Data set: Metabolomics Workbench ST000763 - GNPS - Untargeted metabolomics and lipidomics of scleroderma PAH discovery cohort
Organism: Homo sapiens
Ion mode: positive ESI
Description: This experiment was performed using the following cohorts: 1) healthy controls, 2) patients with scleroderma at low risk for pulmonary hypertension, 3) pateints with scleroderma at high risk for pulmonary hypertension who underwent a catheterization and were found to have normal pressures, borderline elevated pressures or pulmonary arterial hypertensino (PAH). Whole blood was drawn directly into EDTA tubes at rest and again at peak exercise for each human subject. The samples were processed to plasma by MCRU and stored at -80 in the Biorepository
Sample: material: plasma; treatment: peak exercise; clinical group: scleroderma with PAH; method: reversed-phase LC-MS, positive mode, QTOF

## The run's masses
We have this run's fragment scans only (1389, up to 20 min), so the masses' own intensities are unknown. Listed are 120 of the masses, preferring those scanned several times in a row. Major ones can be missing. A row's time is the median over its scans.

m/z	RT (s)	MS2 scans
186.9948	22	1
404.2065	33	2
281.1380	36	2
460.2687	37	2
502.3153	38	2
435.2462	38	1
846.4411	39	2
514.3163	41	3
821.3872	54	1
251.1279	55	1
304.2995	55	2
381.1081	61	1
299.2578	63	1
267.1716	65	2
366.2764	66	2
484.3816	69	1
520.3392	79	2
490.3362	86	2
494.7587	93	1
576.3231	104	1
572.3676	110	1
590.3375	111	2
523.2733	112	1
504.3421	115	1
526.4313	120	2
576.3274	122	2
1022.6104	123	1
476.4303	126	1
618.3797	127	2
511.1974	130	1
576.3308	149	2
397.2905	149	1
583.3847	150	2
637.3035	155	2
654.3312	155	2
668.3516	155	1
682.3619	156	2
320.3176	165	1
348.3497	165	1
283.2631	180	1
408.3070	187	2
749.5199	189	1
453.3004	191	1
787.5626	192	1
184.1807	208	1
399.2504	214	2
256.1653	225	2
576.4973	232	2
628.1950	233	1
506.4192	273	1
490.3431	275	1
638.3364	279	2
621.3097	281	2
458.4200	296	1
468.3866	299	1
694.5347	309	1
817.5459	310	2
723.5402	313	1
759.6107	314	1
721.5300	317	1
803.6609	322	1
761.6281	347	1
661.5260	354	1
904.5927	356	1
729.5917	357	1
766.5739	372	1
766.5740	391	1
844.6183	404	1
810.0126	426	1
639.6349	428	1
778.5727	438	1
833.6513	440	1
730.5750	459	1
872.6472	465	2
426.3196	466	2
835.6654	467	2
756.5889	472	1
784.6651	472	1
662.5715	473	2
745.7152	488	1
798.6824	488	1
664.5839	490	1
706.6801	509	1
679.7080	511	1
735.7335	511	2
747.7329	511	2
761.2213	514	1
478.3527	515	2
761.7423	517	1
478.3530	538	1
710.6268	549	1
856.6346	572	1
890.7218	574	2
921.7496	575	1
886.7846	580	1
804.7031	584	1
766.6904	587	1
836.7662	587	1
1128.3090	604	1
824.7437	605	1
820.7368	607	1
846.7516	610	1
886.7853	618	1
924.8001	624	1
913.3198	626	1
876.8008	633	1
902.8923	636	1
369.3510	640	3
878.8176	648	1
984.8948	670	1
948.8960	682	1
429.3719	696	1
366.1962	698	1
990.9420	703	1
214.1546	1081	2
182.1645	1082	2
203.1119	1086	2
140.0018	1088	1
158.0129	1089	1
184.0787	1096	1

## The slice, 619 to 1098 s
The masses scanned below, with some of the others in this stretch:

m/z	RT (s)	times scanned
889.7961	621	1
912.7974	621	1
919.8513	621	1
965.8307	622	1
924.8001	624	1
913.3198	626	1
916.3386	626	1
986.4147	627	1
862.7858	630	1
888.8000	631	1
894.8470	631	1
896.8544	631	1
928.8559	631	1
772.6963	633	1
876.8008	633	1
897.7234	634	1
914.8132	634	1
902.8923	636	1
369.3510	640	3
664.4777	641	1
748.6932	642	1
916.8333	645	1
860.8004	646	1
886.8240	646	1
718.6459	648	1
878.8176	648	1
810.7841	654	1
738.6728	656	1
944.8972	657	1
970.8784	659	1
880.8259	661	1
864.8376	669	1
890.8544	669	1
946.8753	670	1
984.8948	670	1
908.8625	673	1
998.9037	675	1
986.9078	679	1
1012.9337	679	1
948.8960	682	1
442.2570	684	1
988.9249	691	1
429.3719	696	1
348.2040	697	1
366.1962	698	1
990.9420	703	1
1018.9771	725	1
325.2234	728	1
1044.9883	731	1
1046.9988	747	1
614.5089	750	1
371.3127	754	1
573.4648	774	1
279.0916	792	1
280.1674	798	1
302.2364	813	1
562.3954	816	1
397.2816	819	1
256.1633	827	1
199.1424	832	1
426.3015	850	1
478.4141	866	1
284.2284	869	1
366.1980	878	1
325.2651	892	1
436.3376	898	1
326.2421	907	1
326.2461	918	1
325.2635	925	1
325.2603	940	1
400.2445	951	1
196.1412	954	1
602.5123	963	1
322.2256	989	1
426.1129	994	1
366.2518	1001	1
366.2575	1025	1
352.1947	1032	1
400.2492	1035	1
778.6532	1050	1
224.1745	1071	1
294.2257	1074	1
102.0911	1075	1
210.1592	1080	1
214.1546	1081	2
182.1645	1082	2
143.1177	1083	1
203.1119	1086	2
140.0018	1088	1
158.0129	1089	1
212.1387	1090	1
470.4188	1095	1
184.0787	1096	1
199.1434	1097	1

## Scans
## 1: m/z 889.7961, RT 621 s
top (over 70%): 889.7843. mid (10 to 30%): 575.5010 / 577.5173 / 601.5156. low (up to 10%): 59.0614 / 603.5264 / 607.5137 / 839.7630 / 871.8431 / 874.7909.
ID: Composition C55H105N2O6+; not identified further. Another ion of the same compound would help confirm this.
Fragment ions:
- 59.0614 C2H7N2+
- 601.5156 C34H69N2O6+
- 603.5264 C38H69NO4+•
- 839.7630 C54H99N2O4+

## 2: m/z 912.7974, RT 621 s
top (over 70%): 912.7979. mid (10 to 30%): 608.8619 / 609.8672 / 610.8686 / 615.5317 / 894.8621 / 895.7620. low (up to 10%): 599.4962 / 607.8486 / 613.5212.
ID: Ion formula probably C58H106NO6+.

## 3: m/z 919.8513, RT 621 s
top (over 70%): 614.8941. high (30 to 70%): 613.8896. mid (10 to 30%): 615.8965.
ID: Ion formula probably C58H112NO6+. The selected precursor is its M+1 isotope peak.

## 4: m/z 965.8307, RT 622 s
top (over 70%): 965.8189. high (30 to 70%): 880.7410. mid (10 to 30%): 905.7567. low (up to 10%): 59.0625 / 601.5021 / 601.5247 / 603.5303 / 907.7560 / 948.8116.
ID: Ion formula probably C61H109N2O6+. Another ion of the same compound would help confirm this.
Fragment ions:
- 603.5303 C34H71N2O6+
- 880.7410 C56H98NO6+ (loss of C5H11N)
- 905.7567 C59H101O6+ (loss of C2H8N2)
- 907.7560 C57H99N2O6+ (loss of C4H10)
- 965.8189 C61H109N2O6+ precursor

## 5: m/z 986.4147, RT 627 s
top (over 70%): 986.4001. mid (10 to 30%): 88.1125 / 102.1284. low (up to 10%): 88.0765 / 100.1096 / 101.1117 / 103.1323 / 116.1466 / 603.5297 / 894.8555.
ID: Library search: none. No formula scored well. Fragments with one fitting formula: 102.1284 C6H16N+, 88.1125 C5H14N+, 88.0765 C4H10NO+.

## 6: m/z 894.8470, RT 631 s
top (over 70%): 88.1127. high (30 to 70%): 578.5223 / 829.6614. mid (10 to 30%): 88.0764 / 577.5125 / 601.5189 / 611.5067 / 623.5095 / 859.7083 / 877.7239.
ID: Ion formula probably C56H112NO6+.

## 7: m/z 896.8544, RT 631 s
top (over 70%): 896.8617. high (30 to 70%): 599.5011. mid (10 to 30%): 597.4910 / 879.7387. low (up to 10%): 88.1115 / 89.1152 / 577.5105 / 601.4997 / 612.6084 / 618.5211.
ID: Ion formula probably C56H112NO6+. The selected precursor is its M+2 isotope peak.

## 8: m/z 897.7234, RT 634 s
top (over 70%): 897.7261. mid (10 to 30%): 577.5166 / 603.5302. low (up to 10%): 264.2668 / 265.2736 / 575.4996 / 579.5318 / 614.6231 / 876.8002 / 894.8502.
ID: Ion formula probably C55H102KO6+.
Fragment ions:
- 575.4996 C39H68K+
- 577.5166 C37H69O4+
- 603.5302 C41H72K+
- 897.7261 C55H102KO6+ precursor

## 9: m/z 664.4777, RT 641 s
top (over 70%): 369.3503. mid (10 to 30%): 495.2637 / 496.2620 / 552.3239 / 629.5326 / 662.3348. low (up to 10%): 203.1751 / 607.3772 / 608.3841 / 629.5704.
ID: Ion formula probably C38H66NO8+.
Structure candidates for C38H65NO8 [M+H]+, most likely first:
- CC(C)CCCC(C)C1CCC2C3CC=C4CC(OC(=O)NCCCOC5OC(C)(CO)C(O)C(O)C5O)CCC4(C)C3CCC12C 0.10
- none of these 0.90
Fragment ions:
- 369.3503 C27H45+

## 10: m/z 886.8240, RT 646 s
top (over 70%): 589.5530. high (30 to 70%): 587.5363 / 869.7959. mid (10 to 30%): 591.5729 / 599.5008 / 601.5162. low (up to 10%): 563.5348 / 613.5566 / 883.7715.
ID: Ion formula probably C57H108NO5+.
Fragment ions:
- 589.5530 C39H73O3+
- 591.5729 C39H75O3+
- 601.5162 C39H69O4+
- 613.5566 C41H73O3+
- 869.7959 C57H105O5+ (loss of NH3)

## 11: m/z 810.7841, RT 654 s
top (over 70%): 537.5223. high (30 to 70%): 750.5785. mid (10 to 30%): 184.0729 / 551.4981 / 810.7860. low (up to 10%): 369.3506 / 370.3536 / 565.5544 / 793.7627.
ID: Ion formula probably C51H104NO5+.
Fragment ions:
- 369.3506 C27H45+
- 537.5223 C35H69O3+
- 565.5544 C37H73O3+
- 793.7627 C51H101O5+ (loss of NH3)
- 810.7860 C51H104NO5+ precursor

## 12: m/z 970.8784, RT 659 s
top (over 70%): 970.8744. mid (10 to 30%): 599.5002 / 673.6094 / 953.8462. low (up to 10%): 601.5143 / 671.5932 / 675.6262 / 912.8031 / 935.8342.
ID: Composition C62H116NO6+; not identified further. A better scan would help confirm this.

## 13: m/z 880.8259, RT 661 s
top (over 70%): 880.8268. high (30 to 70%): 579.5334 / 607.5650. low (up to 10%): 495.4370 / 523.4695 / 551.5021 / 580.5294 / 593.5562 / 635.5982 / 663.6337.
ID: Tentative: TG 52:0 (C55H106O6, [M+NH4]+).
Fragment ions:
- 551.5021 C35H67O4+
- 579.5334 C37H71O4+
- 607.5650 C39H75O4+
- 635.5982 C41H79O4+
- 880.8268 C55H110NO6+ precursor

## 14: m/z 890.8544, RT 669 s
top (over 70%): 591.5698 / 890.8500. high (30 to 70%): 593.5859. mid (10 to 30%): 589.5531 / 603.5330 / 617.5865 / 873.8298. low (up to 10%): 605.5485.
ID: Ion formula probably C57H112NO5+.
Fragment ions:
- 589.5531 C39H73O3+
- 591.5698 C39H75O3+
- 593.5859 C39H77O3+
- 605.5485 C39H73O4+
- 617.5865 C41H77O3+
- 873.8298 C57H109O5+ (loss of NH3)
- 890.8500 C57H112NO5+ precursor

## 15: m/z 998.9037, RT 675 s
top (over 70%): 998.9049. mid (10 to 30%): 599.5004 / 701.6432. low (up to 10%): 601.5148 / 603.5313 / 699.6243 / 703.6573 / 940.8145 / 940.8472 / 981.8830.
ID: Lipid: TG 61:4 (C64H116O6, [M+NH4]+).
Fragment ions:
- 701.6432 C46H85O4+
- 703.6573 C46H87O4+
- 981.8830 C64H117O6+ (loss of NH3)
- 998.9049 C64H120NO6+ precursor

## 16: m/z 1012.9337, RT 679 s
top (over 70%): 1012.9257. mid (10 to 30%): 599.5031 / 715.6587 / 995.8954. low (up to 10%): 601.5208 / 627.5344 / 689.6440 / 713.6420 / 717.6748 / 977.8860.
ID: Ion formula probably C65H122NO6+.
Fragment ions:
- 599.5031 C39H67O4+
- 601.5208 C39H69O4+
- 627.5344 C41H71O4+
- 689.6440 C45H85O4+
- 713.6420 C47H85O4+
- 715.6587 C47H87O4+
- 717.6748 C47H89O4+
- 977.8860 C65H117O5+ (loss of H2O + NH3)
- 995.8954 C65H119O6+ (loss of NH3)
- 1012.9257 C65H122NO6+ precursor

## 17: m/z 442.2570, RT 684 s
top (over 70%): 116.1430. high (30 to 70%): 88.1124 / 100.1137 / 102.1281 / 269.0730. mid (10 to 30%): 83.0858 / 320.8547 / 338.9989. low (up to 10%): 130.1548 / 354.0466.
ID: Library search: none. No formula scored well. Fragments with one fitting formula: 116.1430 C7H18N+, 102.1281 C6H16N+, 88.1124 C5H14N+, 83.0858 C6H11+.

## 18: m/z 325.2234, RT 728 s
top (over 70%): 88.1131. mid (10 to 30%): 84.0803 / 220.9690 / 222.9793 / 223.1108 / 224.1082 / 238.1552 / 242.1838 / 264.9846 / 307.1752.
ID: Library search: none. No formula scored well. Fragments with one fitting formula: 88.1131 C5H14N+, 84.0803 C5H10N+.

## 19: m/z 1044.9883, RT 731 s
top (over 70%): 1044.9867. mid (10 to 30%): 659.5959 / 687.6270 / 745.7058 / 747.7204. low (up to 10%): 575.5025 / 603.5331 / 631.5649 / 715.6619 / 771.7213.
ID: Ion formula probably C67H130NO6+.
Fragment ions:
- 575.5025 C37H67O4+
- 603.5331 C39H71O4+
- 631.5649 C41H75O4+
- 659.5959 C43H79O4+
- 687.6270 C45H83O4+
- 715.6619 C47H87O4+
- 745.7058 C49H93O4+
- 747.7204 C49H95O4+
- 771.7213 C51H95O4+
- 1044.9867 C67H130NO6+ precursor

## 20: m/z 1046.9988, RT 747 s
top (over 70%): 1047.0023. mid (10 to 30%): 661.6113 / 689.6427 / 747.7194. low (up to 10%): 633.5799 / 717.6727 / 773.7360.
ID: Ion formula probably C67H132NO6+.
Fragment ions:
- 633.5799 C41H77O4+
- 661.6113 C43H81O4+
- 689.6427 C45H85O4+
- 717.6727 C47H89O4+
- 747.7194 C49H95O4+
- 773.7360 C51H97O4+
- 1047.0023 C67H132NO6+ precursor

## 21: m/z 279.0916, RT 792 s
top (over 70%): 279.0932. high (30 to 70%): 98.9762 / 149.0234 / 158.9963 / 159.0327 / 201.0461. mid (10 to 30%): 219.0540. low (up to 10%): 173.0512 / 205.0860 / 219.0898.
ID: Reads as metal adduct ion.

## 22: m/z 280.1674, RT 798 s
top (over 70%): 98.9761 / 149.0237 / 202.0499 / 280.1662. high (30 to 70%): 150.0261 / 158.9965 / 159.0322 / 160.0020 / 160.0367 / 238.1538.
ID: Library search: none. No formula scored well.

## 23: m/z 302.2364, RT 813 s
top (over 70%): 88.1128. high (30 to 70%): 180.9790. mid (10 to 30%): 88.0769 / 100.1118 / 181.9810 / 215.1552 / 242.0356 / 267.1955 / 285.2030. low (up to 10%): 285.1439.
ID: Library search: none. No formula scored well. Fragments with one fitting formula: 100.1118 C6H14N+, 88.1128 C5H14N+.

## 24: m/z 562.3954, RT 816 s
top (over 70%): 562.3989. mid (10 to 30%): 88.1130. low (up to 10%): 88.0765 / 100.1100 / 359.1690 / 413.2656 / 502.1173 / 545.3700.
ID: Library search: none. No formula scored well. Neutral losses: NH3 to 545.3700. Fragments with one fitting formula: 88.1130 C5H14N+, 88.0765 C4H10NO+.

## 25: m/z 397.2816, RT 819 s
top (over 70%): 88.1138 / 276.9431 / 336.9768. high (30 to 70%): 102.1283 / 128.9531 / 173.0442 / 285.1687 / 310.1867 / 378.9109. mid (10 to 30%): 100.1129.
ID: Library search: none. No formula scored well. Fragments with one fitting formula: 102.1283 C6H16N+, 100.1129 C6H14N+.

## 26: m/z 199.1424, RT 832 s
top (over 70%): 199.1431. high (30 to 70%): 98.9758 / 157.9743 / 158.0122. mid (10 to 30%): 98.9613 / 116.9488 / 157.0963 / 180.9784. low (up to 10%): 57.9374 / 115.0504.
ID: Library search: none. No formula scored well. Neutral losses: C3H6 to 157.0963. Fragments with one fitting formula: 115.0504 C4H7N2O2+.

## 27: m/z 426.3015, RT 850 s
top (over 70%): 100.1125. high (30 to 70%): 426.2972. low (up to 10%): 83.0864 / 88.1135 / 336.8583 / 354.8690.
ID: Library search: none. Ranked ion formulas (unconfirmed): C27H40NO3+, score 0.47; C24H44NO3S+, score 0.16. Fragments with one fitting formula: 100.1125 C6H14N+, 83.0864 C6H11+.

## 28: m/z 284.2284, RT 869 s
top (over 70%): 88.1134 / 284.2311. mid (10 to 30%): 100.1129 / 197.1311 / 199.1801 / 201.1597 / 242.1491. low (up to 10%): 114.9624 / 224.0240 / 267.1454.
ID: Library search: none. No formula scored well.

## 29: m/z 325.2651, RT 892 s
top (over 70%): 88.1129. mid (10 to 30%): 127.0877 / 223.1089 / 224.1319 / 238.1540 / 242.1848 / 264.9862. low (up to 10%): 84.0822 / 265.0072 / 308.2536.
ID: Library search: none. No formula scored well. Fragments with one fitting formula: 88.1129 C5H14N+.

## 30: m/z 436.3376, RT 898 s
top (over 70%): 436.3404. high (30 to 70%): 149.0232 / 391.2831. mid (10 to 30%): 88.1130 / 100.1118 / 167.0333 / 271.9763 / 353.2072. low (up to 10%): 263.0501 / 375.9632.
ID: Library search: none. No formula scored well. Fragments with one fitting formula: 100.1118 C6H14N+, 88.1130 C5H14N+.

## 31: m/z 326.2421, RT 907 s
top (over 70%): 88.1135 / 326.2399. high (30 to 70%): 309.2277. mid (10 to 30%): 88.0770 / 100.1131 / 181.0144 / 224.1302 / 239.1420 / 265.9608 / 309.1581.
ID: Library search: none. No formula scored well. Fragments with one fitting formula: 100.1131 C6H14N+.

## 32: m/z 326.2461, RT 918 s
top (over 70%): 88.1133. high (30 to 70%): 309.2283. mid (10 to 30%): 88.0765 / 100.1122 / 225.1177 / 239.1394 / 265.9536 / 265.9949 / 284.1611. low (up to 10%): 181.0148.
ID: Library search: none. No formula scored well. Fragments with one fitting formula: 100.1122 C6H14N+, 88.0765 C4H10NO+.

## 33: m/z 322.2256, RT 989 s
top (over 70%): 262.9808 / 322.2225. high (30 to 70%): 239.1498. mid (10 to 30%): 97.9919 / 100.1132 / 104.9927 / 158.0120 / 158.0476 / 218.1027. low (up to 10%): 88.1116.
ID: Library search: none. No formula scored well. Fragments with one fitting formula: 100.1132 C6H14N+, 88.1116 C5H14N+.

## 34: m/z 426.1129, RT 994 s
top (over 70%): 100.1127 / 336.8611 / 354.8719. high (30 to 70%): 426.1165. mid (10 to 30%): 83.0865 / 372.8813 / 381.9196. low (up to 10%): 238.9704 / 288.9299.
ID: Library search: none. No formula scored well. Fragments with one fitting formula: 100.1127 C6H14N+, 83.0865 C6H11+.

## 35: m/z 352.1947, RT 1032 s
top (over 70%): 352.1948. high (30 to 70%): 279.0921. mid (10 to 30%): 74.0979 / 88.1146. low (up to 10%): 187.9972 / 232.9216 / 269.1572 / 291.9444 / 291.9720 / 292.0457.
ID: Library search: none. Ranked ion formulas (unconfirmed): C19H30NO3S+, score 0.10.

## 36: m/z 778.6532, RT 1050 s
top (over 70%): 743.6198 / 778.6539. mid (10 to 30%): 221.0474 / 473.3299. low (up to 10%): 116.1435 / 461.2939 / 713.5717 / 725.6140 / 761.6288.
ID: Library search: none. No formula scored well. Neutral losses: NH3 to 761.6288, H2O + NH3 to 743.6198. Fragments with one fitting formula: 116.1435 C7H18N+.

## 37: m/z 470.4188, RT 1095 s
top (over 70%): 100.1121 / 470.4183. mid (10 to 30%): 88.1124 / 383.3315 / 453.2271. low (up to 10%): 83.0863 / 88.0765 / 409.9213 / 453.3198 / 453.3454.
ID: Ion formula probably C28H56NO4+.
Fragment ions:
- 83.0863 C6H11+
- 88.0765 C4H10NO+
- 88.1124 C5H14N+
- 100.1121 C6H14N+
- 470.4183 C28H56NO4+ precursor

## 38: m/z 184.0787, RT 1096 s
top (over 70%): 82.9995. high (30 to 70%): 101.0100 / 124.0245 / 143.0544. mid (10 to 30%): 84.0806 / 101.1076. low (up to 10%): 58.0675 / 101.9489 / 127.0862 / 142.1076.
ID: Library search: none. No formula scored well. Fragments with one fitting formula: 84.0806 C5H10N+.

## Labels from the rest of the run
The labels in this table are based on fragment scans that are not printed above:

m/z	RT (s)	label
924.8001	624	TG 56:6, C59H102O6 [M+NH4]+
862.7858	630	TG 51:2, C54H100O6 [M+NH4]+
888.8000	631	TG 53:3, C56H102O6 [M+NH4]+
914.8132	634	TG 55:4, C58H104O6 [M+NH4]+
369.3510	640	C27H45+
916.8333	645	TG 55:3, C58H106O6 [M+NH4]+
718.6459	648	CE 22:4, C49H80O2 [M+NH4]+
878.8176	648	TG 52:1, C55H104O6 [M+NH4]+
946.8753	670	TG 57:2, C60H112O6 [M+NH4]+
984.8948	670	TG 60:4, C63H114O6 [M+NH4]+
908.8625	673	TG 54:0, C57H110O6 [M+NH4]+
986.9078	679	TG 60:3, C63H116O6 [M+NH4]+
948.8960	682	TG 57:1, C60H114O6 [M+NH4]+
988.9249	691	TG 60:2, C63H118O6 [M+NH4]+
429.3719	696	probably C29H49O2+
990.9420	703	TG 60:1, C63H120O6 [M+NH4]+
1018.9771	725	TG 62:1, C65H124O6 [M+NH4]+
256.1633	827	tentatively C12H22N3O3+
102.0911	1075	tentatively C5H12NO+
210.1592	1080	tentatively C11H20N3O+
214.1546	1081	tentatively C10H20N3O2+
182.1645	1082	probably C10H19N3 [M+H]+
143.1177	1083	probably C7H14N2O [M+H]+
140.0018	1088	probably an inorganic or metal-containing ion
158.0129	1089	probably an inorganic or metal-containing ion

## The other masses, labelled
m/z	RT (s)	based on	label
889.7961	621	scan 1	probably C55H105N2O6+
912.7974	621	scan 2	tentatively C58H106NO6+
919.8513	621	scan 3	perhaps an isotope peak of C58H112NO6+
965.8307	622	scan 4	tentatively C61H109N2O6+
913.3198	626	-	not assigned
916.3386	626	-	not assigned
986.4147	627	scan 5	not assigned
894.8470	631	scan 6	tentatively C56H112NO6+
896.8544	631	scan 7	perhaps an isotope peak of C56H112NO6+
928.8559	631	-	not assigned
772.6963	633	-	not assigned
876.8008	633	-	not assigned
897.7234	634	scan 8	tentatively C55H102KO6+
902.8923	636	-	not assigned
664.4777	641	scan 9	tentatively C38H66NO8+
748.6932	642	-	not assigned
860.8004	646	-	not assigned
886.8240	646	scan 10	tentatively C57H108NO5+
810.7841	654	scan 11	tentatively C51H104NO5+
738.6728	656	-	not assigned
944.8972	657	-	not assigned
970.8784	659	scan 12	probably C62H116NO6+
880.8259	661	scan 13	tentatively TG 52:0 or an isomer, C55H106O6 [M+NH4]+
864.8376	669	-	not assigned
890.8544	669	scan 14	tentatively C57H112NO5+
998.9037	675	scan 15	TG 61:4, C64H116O6 [M+NH4]+
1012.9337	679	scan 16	tentatively C65H122NO6+
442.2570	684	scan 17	not assigned
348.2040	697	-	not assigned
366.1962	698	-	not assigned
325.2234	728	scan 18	not assigned
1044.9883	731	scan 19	tentatively C67H130NO6+
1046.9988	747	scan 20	tentatively C67H132NO6+
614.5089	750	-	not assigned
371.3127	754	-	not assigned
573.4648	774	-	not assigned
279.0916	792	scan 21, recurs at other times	probably a metal adduct ion (perhaps background, or a peak's tail)
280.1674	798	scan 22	not assigned
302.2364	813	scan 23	not assigned
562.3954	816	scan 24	not assigned
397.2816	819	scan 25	not assigned
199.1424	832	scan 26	not assigned
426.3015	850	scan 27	not assigned
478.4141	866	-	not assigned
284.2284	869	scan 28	not assigned
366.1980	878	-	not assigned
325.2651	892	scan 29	not assigned
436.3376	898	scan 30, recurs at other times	not assigned (perhaps background, or a peak's tail)
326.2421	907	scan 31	not assigned
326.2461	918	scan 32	not assigned
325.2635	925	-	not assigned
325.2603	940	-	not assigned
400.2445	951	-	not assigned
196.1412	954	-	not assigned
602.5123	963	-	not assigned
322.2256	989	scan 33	not assigned
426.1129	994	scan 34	not assigned
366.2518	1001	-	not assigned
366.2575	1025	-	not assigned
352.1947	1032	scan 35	not assigned
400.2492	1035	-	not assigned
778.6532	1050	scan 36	not assigned
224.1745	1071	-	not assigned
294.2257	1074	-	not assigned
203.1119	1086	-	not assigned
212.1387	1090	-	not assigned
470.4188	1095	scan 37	tentatively C28H56NO4+
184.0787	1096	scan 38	not assigned
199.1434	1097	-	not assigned